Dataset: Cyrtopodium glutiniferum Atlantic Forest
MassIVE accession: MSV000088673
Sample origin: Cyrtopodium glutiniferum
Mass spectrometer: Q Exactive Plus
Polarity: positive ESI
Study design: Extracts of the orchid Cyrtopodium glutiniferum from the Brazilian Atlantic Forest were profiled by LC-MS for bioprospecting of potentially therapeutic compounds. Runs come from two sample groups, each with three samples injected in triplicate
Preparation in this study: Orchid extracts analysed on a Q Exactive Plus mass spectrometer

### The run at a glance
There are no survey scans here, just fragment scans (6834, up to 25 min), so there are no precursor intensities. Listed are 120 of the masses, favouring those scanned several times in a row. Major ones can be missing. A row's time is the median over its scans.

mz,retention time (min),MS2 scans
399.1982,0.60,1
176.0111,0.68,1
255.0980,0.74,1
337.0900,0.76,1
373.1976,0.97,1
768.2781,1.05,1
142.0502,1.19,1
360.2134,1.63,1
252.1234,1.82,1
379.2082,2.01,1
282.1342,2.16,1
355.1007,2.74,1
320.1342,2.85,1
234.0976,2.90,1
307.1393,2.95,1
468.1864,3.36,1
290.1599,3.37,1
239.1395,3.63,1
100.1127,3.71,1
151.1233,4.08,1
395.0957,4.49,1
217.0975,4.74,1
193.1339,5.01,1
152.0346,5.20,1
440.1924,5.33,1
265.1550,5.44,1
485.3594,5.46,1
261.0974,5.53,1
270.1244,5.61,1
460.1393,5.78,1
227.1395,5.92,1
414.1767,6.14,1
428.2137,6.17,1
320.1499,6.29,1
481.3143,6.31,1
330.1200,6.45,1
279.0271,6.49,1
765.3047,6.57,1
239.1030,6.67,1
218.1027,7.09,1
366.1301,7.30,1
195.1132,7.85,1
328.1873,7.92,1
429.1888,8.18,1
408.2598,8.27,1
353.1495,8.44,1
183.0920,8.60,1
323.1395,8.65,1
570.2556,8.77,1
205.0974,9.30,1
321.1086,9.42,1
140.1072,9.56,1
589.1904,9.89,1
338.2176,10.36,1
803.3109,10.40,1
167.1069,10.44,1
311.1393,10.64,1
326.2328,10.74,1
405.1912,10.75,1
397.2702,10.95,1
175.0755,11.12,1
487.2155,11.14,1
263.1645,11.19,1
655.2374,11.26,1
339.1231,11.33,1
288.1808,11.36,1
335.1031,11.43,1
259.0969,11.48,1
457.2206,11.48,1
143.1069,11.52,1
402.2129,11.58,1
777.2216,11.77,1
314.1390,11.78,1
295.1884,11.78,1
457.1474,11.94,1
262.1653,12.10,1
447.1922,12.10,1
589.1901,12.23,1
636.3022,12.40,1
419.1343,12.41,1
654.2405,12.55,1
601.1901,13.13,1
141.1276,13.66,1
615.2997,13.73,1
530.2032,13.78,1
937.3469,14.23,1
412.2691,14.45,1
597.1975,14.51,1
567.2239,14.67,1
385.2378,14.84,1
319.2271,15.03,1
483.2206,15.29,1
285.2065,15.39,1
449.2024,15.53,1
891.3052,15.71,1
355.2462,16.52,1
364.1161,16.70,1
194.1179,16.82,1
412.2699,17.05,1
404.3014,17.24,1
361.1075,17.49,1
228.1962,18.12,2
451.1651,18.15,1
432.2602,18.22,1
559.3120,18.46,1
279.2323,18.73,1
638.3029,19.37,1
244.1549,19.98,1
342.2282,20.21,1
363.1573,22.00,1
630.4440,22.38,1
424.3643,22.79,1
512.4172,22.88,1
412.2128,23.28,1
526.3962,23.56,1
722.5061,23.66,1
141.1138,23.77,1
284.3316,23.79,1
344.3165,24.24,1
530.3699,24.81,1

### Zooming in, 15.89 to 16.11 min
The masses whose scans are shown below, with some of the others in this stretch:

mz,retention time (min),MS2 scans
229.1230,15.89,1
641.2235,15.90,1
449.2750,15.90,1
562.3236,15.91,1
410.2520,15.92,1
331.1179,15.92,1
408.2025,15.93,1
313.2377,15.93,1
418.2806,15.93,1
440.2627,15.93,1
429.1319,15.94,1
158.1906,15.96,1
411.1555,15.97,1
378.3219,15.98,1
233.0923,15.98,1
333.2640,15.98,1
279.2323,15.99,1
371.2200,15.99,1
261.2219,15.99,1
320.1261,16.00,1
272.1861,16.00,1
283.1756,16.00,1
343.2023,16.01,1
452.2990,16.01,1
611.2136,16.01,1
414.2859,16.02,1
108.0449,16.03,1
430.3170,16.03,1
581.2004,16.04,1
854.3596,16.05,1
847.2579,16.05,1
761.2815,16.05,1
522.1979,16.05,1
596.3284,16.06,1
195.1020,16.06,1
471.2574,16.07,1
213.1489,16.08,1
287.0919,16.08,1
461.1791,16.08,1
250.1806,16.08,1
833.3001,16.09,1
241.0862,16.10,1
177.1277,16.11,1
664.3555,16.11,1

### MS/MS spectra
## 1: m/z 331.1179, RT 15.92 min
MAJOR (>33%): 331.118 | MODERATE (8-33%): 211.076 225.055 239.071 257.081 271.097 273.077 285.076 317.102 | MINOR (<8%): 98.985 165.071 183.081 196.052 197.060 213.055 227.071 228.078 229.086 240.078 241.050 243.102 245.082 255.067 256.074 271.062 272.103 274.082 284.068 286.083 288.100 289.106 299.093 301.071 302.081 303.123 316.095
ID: Ion formula C18H19O6+; adduct and structure open.
Fragment ions:
  m/z 165.071 C13H9+
  m/z 183.081 C13H11O+
  m/z 196.052 C13H8O2+•
  m/z 197.060 C13H9O2+
  m/z 211.076 C14H11O2+
  m/z 213.055 C13H9O3+
  m/z 225.055 C14H9O3+
  m/z 227.071 C14H11O3+
  m/z 228.078 C14H12O3+•
  m/z 229.086 C14H13O3+
  m/z 239.071 C15H11O3+
  m/z 241.050 C14H9O4+
  m/z 243.102 C15H15O3+
  m/z 245.082 C14H13O4+
  m/z 255.067 C15H11O4+
  m/z 256.074 C15H12O4+•
  m/z 257.081 C15H13O4+
  m/z 271.062 C15H11O5+
  m/z 271.097 C16H15O4+
  m/z 273.077 C15H13O5+
  m/z 285.076 C16H13O5+
  m/z 288.100 C16H16O5+•
  m/z 299.093 C17H15O5+
  m/z 301.071 C16H13O6+
  m/z 302.081 C16H14O6+•
  m/z 303.123 C17H19O5+
  m/z 331.118 precursor

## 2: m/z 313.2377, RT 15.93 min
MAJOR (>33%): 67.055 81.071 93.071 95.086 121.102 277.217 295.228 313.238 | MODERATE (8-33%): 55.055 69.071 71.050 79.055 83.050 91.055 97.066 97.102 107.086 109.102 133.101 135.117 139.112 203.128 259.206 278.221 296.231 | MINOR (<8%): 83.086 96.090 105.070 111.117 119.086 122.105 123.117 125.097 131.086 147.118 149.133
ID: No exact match. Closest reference: FA 18:2;O3 ([M+H-H2O]+ 311.2217), shifted by +2.0157 (+H2). That gives C18H33O4+. The link is tentative.
Fragment ions:
  m/z 55.055 C4H7+
  m/z 67.055 C5H7+
  m/z 69.071 C5H9+
  m/z 79.055 C6H7+
  m/z 81.071 C6H9+
  m/z 83.050 C5H7O+
  m/z 83.086 C6H11+
  m/z 91.055 C7H7+
  m/z 93.071 C7H9+
  m/z 95.086 C7H11+
  m/z 97.066 C6H9O+
  m/z 97.102 C7H13+
  m/z 105.070 C8H9+
  m/z 107.086 C8H11+
  m/z 109.102 C8H13+
  m/z 111.117 C8H15+
  m/z 119.086 C9H11+
  m/z 121.102 C9H13+
  m/z 123.117 C9H15+
  m/z 125.097 C8H13O+
  m/z 131.086 C10H11+
  m/z 133.101 C10H13+
  m/z 135.117 C10H15+
  m/z 139.112 C9H15O+
  m/z 147.118 C11H15+
  m/z 149.133 C11H17+
  m/z 259.206 C18H27O+
  m/z 277.217 C18H29O2+
  m/z 295.228 C18H31O3+
  m/z 313.238 precursor

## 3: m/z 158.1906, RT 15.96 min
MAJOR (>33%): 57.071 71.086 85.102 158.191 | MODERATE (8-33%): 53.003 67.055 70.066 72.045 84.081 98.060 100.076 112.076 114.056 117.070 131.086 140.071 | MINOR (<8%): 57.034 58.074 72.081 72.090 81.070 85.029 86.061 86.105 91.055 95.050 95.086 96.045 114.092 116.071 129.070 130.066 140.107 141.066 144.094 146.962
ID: Ion formula C10H24N+; adduct and structure open. Class: Organonitrogen compounds.
Fragment ions:
  m/z 57.071 C4H9+
  m/z 71.086 C5H11+
  m/z 85.102 C6H13+
  m/z 158.191 precursor

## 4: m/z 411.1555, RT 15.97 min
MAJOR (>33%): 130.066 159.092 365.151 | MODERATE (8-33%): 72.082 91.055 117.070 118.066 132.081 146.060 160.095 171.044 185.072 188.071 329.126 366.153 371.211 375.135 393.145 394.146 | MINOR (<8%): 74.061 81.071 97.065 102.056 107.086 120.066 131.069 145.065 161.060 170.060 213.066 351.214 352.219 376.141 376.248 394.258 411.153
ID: Ion formula C22H23N2O6+; adduct and structure open. Class: Carboxylic acids and derivatives.
Fragment ions:
  m/z 72.082 C4H10N+
  m/z 74.061 C3H8NO+
  m/z 81.071 C6H9+
  m/z 91.055 C7H7+
  m/z 97.065 C6H9O+
  m/z 102.056 C4H8NO2+
  m/z 107.086 C8H11+
  m/z 117.070 C9H9+
  m/z 118.066 C8H8N+
  m/z 130.066 C9H8N+
  m/z 132.081 C9H10N+
  m/z 145.065 C10H9O+
  m/z 146.060 C9H8NO+
  m/z 159.092 C10H11N2+
  m/z 161.060 C10H9O2+
  m/z 170.060 C11H8NO+
  m/z 171.044 C11H7O2+
  m/z 185.072 C11H9N2O+
  m/z 188.071 C11H10NO2+
  m/z 365.151 C21H21N2O4+
  m/z 375.135 C22H19N2O4+
  m/z 411.153 precursor

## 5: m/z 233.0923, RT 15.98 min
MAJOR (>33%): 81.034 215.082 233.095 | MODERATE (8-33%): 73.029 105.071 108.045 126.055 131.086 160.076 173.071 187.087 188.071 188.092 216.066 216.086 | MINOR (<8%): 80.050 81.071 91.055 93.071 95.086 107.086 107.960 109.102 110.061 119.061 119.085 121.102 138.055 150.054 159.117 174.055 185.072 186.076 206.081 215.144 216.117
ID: Mass differences fit NH3 to 216.066, H2O to 215.082, CH3NO to 188.071, CH2O2 to 187.087. Fragments with one fitting formula: 173.071 C10H9N2O+, 160.076 C10H10NO+, 138.055 C7H8NO2+, 131.086 C10H11+, 126.055 C6H8NO2+, 119.061 C7H7N2+, 110.061 C6H8NO+, 109.102 C8H13+, 108.045 C6H6NO+, 107.086 C8H11+, 105.071 C8H9+, 95.086 C7H11+, 93.071 C7H9+, 91.055 C7H7+, 81.071 C6H9+, 81.034 C5H5O+, 80.050 C5H6N+. No formula scored well. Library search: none.

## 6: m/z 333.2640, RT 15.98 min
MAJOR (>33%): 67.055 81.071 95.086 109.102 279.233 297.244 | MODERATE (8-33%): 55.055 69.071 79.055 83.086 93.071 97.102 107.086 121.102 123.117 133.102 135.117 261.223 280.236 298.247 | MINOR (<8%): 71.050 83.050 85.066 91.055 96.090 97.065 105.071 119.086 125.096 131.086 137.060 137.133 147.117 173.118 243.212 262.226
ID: Ion C18H37O5+, likely [M+H]+ of C18H36O5; structure open.
Fragment ions:
  m/z 55.055 C4H7+
  m/z 67.055 C5H7+
  m/z 69.071 C5H9+
  m/z 71.050 C4H7O+
  m/z 79.055 C6H7+
  m/z 81.071 C6H9+
  m/z 83.086 C6H11+
  m/z 93.071 C7H9+
  m/z 95.086 C7H11+
  m/z 97.102 C7H13+
  m/z 105.071 C8H9+
  m/z 107.086 C8H11+
  m/z 109.102 C8H13+
  m/z 119.086 C9H11+
  m/z 121.102 C9H13+
  m/z 123.117 C9H15+
  m/z 131.086 C10H11+
  m/z 133.102 C10H13+
  m/z 135.117 C10H15+
  m/z 147.117 C11H15+
  m/z 261.223 C18H29O+
  m/z 279.233 C18H31O2+
  m/z 297.244 C18H33O3+
Possible structures for C18H36O5 [M+H]+ (probability):
  CCCCCC(O)C(O)CC(O)CCCCCCCCC(=O)O (in silico): 5%
  9,10,13-trihydroxystearic acid, CCCCCC(O)CCC(O)C(O)CCCCCCCC(=O)O: 4%
  9,12,13-trihydroxyoctadecanoic acid, CCCCCC(O)C(O)CCC(O)CCCCCCCC(=O)O (in silico): 3%
  not listed: 88%

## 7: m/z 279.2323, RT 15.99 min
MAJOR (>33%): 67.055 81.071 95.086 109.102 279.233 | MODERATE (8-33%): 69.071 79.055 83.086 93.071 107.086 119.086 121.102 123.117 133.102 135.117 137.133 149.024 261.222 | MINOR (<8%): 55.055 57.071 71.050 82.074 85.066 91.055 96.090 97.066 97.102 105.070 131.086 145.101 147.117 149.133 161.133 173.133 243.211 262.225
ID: Ion formula C18H31O2+; adduct and structure open.
Fragment ions:
  m/z 55.055 C4H7+
  m/z 57.071 C4H9+
  m/z 67.055 C5H7+
  m/z 69.071 C5H9+
  m/z 71.050 C4H7O+
  m/z 79.055 C6H7+
  m/z 81.071 C6H9+
  m/z 83.086 C6H11+
  m/z 85.066 C5H9O+
  m/z 91.055 C7H7+
  m/z 93.071 C7H9+
  m/z 95.086 C7H11+
  m/z 97.066 C6H9O+
  m/z 97.102 C7H13+
  m/z 105.070 C8H9+
  m/z 107.086 C8H11+
  m/z 109.102 C8H13+
  m/z 119.086 C9H11+
  m/z 121.102 C9H13+
  m/z 123.117 C9H15+
  m/z 131.086 C10H11+
  m/z 133.102 C10H13+
  m/z 135.117 C10H15+
  m/z 137.133 C10H17+
  m/z 145.101 C11H13+
  m/z 147.117 C11H15+
  m/z 149.133 C11H17+
  m/z 161.133 C12H17+
  m/z 243.211 C18H27+
  m/z 261.222 C18H29O+
  m/z 279.233 precursor

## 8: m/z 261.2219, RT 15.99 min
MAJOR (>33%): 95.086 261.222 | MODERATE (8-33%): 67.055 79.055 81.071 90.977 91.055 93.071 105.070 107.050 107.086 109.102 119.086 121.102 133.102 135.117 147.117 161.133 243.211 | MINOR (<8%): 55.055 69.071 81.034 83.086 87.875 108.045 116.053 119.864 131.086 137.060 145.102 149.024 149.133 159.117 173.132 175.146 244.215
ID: Ion formula C18H29O+; adduct and structure open.
Fragment ions:
  m/z 55.055 C4H7+
  m/z 67.055 C5H7+
  m/z 69.071 C5H9+
  m/z 79.055 C6H7+
  m/z 81.034 C5H5O+
  m/z 81.071 C6H9+
  m/z 83.086 C6H11+
  m/z 91.055 C7H7+
  m/z 93.071 C7H9+
  m/z 95.086 C7H11+
  m/z 105.070 C8H9+
  m/z 107.050 C7H7O+
  m/z 107.086 C8H11+
  m/z 109.102 C8H13+
  m/z 119.086 C9H11+
  m/z 121.102 C9H13+
  m/z 131.086 C10H11+
  m/z 133.102 C10H13+
  m/z 135.117 C10H15+
  m/z 145.102 C11H13+
  m/z 147.117 C11H15+
  m/z 149.133 C11H17+
  m/z 159.117 C12H15+
  m/z 161.133 C12H17+
  m/z 173.132 C13H17+
  m/z 261.222 precursor

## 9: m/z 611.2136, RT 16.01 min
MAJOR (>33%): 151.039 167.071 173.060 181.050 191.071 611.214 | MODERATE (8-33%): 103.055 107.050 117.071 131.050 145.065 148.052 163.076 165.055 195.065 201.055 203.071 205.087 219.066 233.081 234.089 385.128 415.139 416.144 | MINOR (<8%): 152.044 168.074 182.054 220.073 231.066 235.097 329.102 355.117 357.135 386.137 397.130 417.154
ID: Ion formula C32H35O12+; adduct and structure open. Class: Furanoid lignans.
Fragment ions:
  m/z 103.055 C8H7+
  m/z 107.050 C7H7O+
  m/z 117.071 C9H9+
  m/z 131.050 C9H7O+
  m/z 145.065 C10H9O+
  m/z 151.039 C8H7O3+
  m/z 163.076 C10H11O2+
  m/z 165.055 C9H9O3+
  m/z 167.071 C9H11O3+
  m/z 173.060 C11H9O2+
  m/z 181.050 C9H9O4+
  m/z 191.071 C11H11O3+
  m/z 201.055 C12H9O3+
  m/z 203.071 C12H11O3+
  m/z 205.087 C12H13O3+
  m/z 219.066 C12H11O4+
  m/z 231.066 C13H11O4+
  m/z 233.081 C13H13O4+
  m/z 235.097 C13H15O4+
  m/z 357.135 C20H21O6+
  m/z 397.130 C22H21O7+
  m/z 611.214 precursor

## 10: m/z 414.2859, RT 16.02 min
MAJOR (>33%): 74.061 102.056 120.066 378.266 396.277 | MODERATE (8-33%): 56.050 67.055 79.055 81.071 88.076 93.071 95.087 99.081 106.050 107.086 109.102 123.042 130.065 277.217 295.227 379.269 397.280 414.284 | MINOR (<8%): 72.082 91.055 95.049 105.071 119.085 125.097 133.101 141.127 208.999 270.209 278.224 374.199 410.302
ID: Ion C22H40NO6+, likely [M+H]+ of C22H39NO6; structure open.
Fragment ions:
  m/z 56.050 C3H6N+
  m/z 67.055 C5H7+
  m/z 72.082 C4H10N+
  m/z 74.061 C3H8NO+
  m/z 79.055 C6H7+
  m/z 81.071 C6H9+
  m/z 88.076 C4H10NO+
  m/z 91.055 C7H7+
  m/z 93.071 C7H9+
  m/z 95.049 C6H7O+
  m/z 95.087 C7H11+
  m/z 99.081 C6H11O+
  m/z 102.056 C4H8NO2+
  m/z 105.071 C8H9+
  m/z 106.050 C3H8NO3+
  m/z 107.086 C8H11+
  m/z 109.102 C8H13+
  m/z 119.085 C9H11+
  m/z 120.066 C4H10NO3+
  m/z 125.097 C8H13O+
  m/z 130.065 C9H8N+
  m/z 133.101 C10H13+
  m/z 141.127 C9H17O+
  m/z 277.217 C18H29O2+
  m/z 378.266 C22H36NO4+
  m/z 396.277 C22H38NO5+
  m/z 414.284 precursor

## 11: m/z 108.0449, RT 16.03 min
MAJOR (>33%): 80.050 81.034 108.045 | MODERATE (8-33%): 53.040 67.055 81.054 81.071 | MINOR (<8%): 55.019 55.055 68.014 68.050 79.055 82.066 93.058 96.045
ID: Ion formula C6H6NO+; adduct and structure open.
Fragment ions:
  m/z 53.040 C4H5+
  m/z 80.050 C5H6N+
  m/z 81.034 C5H5O+
  m/z 108.045 precursor
Possible structures (probability):
  3-amino-4-hydroxycyclohexa-2,5-dien-1-one, NC1=CC(=O)C=CC1O as [M+H-H2O]+: 6%
  Pyridine-3-carbaldehyde, O=Cc1cccnc1 as [M+H]+: 5%
  not listed: 89%

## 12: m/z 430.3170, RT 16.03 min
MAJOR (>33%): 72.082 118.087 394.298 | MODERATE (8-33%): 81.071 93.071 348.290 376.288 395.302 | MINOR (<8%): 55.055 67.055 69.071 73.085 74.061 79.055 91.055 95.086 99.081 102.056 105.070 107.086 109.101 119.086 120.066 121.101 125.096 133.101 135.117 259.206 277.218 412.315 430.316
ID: Ion C23H44NO6+, likely [M+H]+ of C23H43NO6; structure open.
Fragment ions:
  m/z 55.055 C4H7+
  m/z 67.055 C5H7+
  m/z 69.071 C5H9+
  m/z 72.082 C4H10N+
  m/z 74.061 C3H8NO+
  m/z 79.055 C6H7+
  m/z 81.071 C6H9+
  m/z 93.071 C7H9+
  m/z 95.086 C7H11+
  m/z 99.081 C6H11O+
  m/z 102.056 C4H8NO2+
  m/z 107.086 C8H11+
  m/z 118.087 C5H12NO2+
  m/z 119.086 C9H11+
  m/z 120.066 C4H10NO3+
  m/z 125.096 C8H13O+
  m/z 135.117 C10H15+
  m/z 348.290 C22H38NO2+
  m/z 376.288 C23H38NO3+
  m/z 394.298 C23H40NO4+
  m/z 430.316 precursor

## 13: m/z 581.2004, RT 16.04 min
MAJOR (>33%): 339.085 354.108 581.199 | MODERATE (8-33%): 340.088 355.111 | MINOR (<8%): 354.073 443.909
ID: Ion C29H34NaO11+, likely [M+Na]+ of C29H34O11; structure open.
Fragment ions:
  m/z 339.085 C17H16NaO6+
  m/z 354.108 C18H19NaO6+•
  m/z 581.199 precursor

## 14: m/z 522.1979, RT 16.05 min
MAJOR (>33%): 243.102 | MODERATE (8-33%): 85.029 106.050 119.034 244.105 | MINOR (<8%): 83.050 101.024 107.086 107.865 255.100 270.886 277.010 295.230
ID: Ion formula C25H32NO11+; adduct and structure open.

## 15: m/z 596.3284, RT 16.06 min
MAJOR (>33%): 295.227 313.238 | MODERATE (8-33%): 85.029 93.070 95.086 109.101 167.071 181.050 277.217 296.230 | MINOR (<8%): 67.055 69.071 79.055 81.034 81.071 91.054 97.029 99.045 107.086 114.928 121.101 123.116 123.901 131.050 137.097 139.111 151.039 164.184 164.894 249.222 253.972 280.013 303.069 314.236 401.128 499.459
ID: Best ion formula, uncertain: C27H50NO13+.
Fragment ions:
  m/z 67.055 C5H7+
  m/z 69.071 C5H9+
  m/z 79.055 C6H7+
  m/z 81.034 C5H5O+
  m/z 81.071 C6H9+
  m/z 85.029 C4H5O2+
  m/z 91.054 C7H7+
  m/z 93.070 C7H9+
  m/z 95.086 C7H11+
  m/z 97.029 C5H5O2+
  m/z 99.045 C5H7O2+
  m/z 107.086 C8H11+
  m/z 109.101 C8H13+
  m/z 121.101 C9H13+
  m/z 123.116 C9H15+
  m/z 131.050 C9H7O+
  m/z 137.097 C9H13O+
  m/z 151.039 C8H7O3+
  m/z 167.071 C9H11O3+
  m/z 181.050 C9H9O4+
  m/z 249.222 C17H29O+
  m/z 277.217 C18H29O2+
  m/z 295.227 C18H31O3+

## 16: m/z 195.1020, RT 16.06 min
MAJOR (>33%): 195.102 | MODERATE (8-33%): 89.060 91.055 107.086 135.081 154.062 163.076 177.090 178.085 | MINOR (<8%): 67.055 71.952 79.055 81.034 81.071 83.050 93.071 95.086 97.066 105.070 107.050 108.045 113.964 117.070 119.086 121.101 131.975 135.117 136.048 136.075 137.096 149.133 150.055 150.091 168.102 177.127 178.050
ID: Ion formula C11H15O3+; adduct and structure open.
Fragment ions:
  m/z 67.055 C5H7+
  m/z 79.055 C6H7+
  m/z 81.034 C5H5O+
  m/z 81.071 C6H9+
  m/z 83.050 C5H7O+
  m/z 91.055 C7H7+
  m/z 93.071 C7H9+
  m/z 95.086 C7H11+
  m/z 97.066 C6H9O+
  m/z 105.070 C8H9+
  m/z 107.050 C7H7O+
  m/z 107.086 C8H11+
  m/z 117.070 C9H9+
  m/z 119.086 C9H11+
  m/z 121.101 C9H13+
  m/z 135.081 C9H11O+
  m/z 137.096 C9H13O+
  m/z 163.076 C10H11O2+
  m/z 195.102 precursor
Possible structures for C11H14O3 [M+H]+ (probability):
  COC(=O)C1=CC(=O)C2CCCCC12: 19%
  Dehydrololiolide, (R)-, CC1(C)CC(=O)CC2(C)OC(=O)C=C12: 11%
  5-[(E)-but-1-enyl]-4-methoxy-6-methylpyran-2-one, CCC=Cc1c(OC)cc(=O)oc1C: 5%
  not listed: 65%

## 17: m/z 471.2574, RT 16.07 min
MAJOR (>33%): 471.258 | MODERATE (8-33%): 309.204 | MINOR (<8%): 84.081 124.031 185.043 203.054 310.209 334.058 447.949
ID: Ion C22H40NaO9+, likely [M+Na]+ of C22H40O9; structure open.
Fragment ions:
  m/z 185.043 C6H10NaO5+
  m/z 203.054 C6H12NaO6+
  m/z 309.204 C16H30NaO4+
  m/z 471.258 precursor

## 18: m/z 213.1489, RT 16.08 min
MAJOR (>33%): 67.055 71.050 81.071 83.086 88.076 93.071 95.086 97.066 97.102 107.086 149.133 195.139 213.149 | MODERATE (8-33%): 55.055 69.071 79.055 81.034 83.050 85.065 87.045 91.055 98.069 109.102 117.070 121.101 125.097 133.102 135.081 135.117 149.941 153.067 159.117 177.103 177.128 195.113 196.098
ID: Ion formula C12H21O3+; adduct and structure open.
Fragment ions:
  m/z 55.055 C4H7+
  m/z 67.055 C5H7+
  m/z 69.071 C5H9+
  m/z 71.050 C4H7O+
  m/z 79.055 C6H7+
  m/z 81.034 C5H5O+
  m/z 81.071 C6H9+
  m/z 83.050 C5H7O+
  m/z 83.086 C6H11+
  m/z 85.065 C5H9O+
  m/z 87.045 C4H7O2+
  m/z 91.055 C7H7+
  m/z 93.071 C7H9+
  m/z 95.086 C7H11+
  m/z 97.066 C6H9O+
  m/z 97.102 C7H13+
  m/z 107.086 C8H11+
  m/z 109.102 C8H13+
  m/z 117.070 C9H9+
  m/z 121.101 C9H13+
  m/z 125.097 C8H13O+
  m/z 133.102 C10H13+
  m/z 135.081 C9H11O+
  m/z 135.117 C10H15+
  m/z 149.133 C11H17+
  m/z 159.117 C12H15+
  m/z 177.128 C12H17O+
  m/z 195.139 C12H19O2+
  m/z 213.149 precursor

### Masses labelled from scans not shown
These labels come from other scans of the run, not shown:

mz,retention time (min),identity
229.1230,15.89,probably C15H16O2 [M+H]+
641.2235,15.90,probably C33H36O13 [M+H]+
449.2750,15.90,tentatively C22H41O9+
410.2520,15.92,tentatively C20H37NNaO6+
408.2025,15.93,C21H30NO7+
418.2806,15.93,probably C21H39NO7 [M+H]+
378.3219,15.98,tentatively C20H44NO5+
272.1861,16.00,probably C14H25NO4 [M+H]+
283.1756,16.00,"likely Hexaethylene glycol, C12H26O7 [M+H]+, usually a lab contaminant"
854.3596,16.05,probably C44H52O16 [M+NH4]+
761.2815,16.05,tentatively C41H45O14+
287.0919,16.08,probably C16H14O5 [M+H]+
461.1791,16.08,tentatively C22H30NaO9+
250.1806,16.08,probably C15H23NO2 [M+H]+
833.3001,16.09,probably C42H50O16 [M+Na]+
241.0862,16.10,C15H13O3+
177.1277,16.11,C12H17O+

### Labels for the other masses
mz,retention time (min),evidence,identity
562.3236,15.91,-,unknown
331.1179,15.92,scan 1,C18H19O6+
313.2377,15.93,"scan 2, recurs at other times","C18H33O4+ (perhaps background, or a peak's tail)"
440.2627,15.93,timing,probably [M+Na]+ of the molecule that gives 418.2806 (C21H39NO7)
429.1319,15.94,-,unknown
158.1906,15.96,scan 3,C10H24N+
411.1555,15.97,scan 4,C22H23N2O6+
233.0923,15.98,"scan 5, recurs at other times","unknown (perhaps background, or a peak's tail)"
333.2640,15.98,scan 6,probably C18H36O5 [M+H]+
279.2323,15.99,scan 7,C18H31O2+
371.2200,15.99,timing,probably [M+K]+ of the molecule that gives 333.2640 (C18H36O5)
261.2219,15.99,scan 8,C18H29O+
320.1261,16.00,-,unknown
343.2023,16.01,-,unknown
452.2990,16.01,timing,probably [M+Na]+ of the molecule that gives 430.3170 (C23H43NO6)
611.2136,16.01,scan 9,C32H35O12+
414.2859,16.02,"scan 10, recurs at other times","probably C22H39NO6 [M+H]+ (perhaps background, or a peak's tail)"
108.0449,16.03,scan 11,C6H6NO+
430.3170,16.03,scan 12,probably C23H43NO6 [M+H]+
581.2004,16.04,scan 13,probably C29H34O11 [M+Na]+
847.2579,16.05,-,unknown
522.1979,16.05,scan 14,probably C25H32NO11+
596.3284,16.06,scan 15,tentatively C27H50NO13+
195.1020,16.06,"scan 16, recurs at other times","C11H15O3+ (perhaps background, or a peak's tail)"
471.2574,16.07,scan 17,probably C22H40O9 [M+Na]+
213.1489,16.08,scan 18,C12H21O3+
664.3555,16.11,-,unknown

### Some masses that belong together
- At 15.93 min, 2 masses probably come from one molecule, C21H39NO7: 418.2806 [M+H]+ and 440.2627 [M+Na]+.
- At 15.98 min, 2 masses probably come from one molecule, C18H36O5: 333.2640 [M+H]+ and 371.2200 [M+K]+.
- At 16.03 min, 2 masses probably come from one molecule, C23H43NO6: 430.3170 [M+H]+ and 452.2990 [M+Na]+.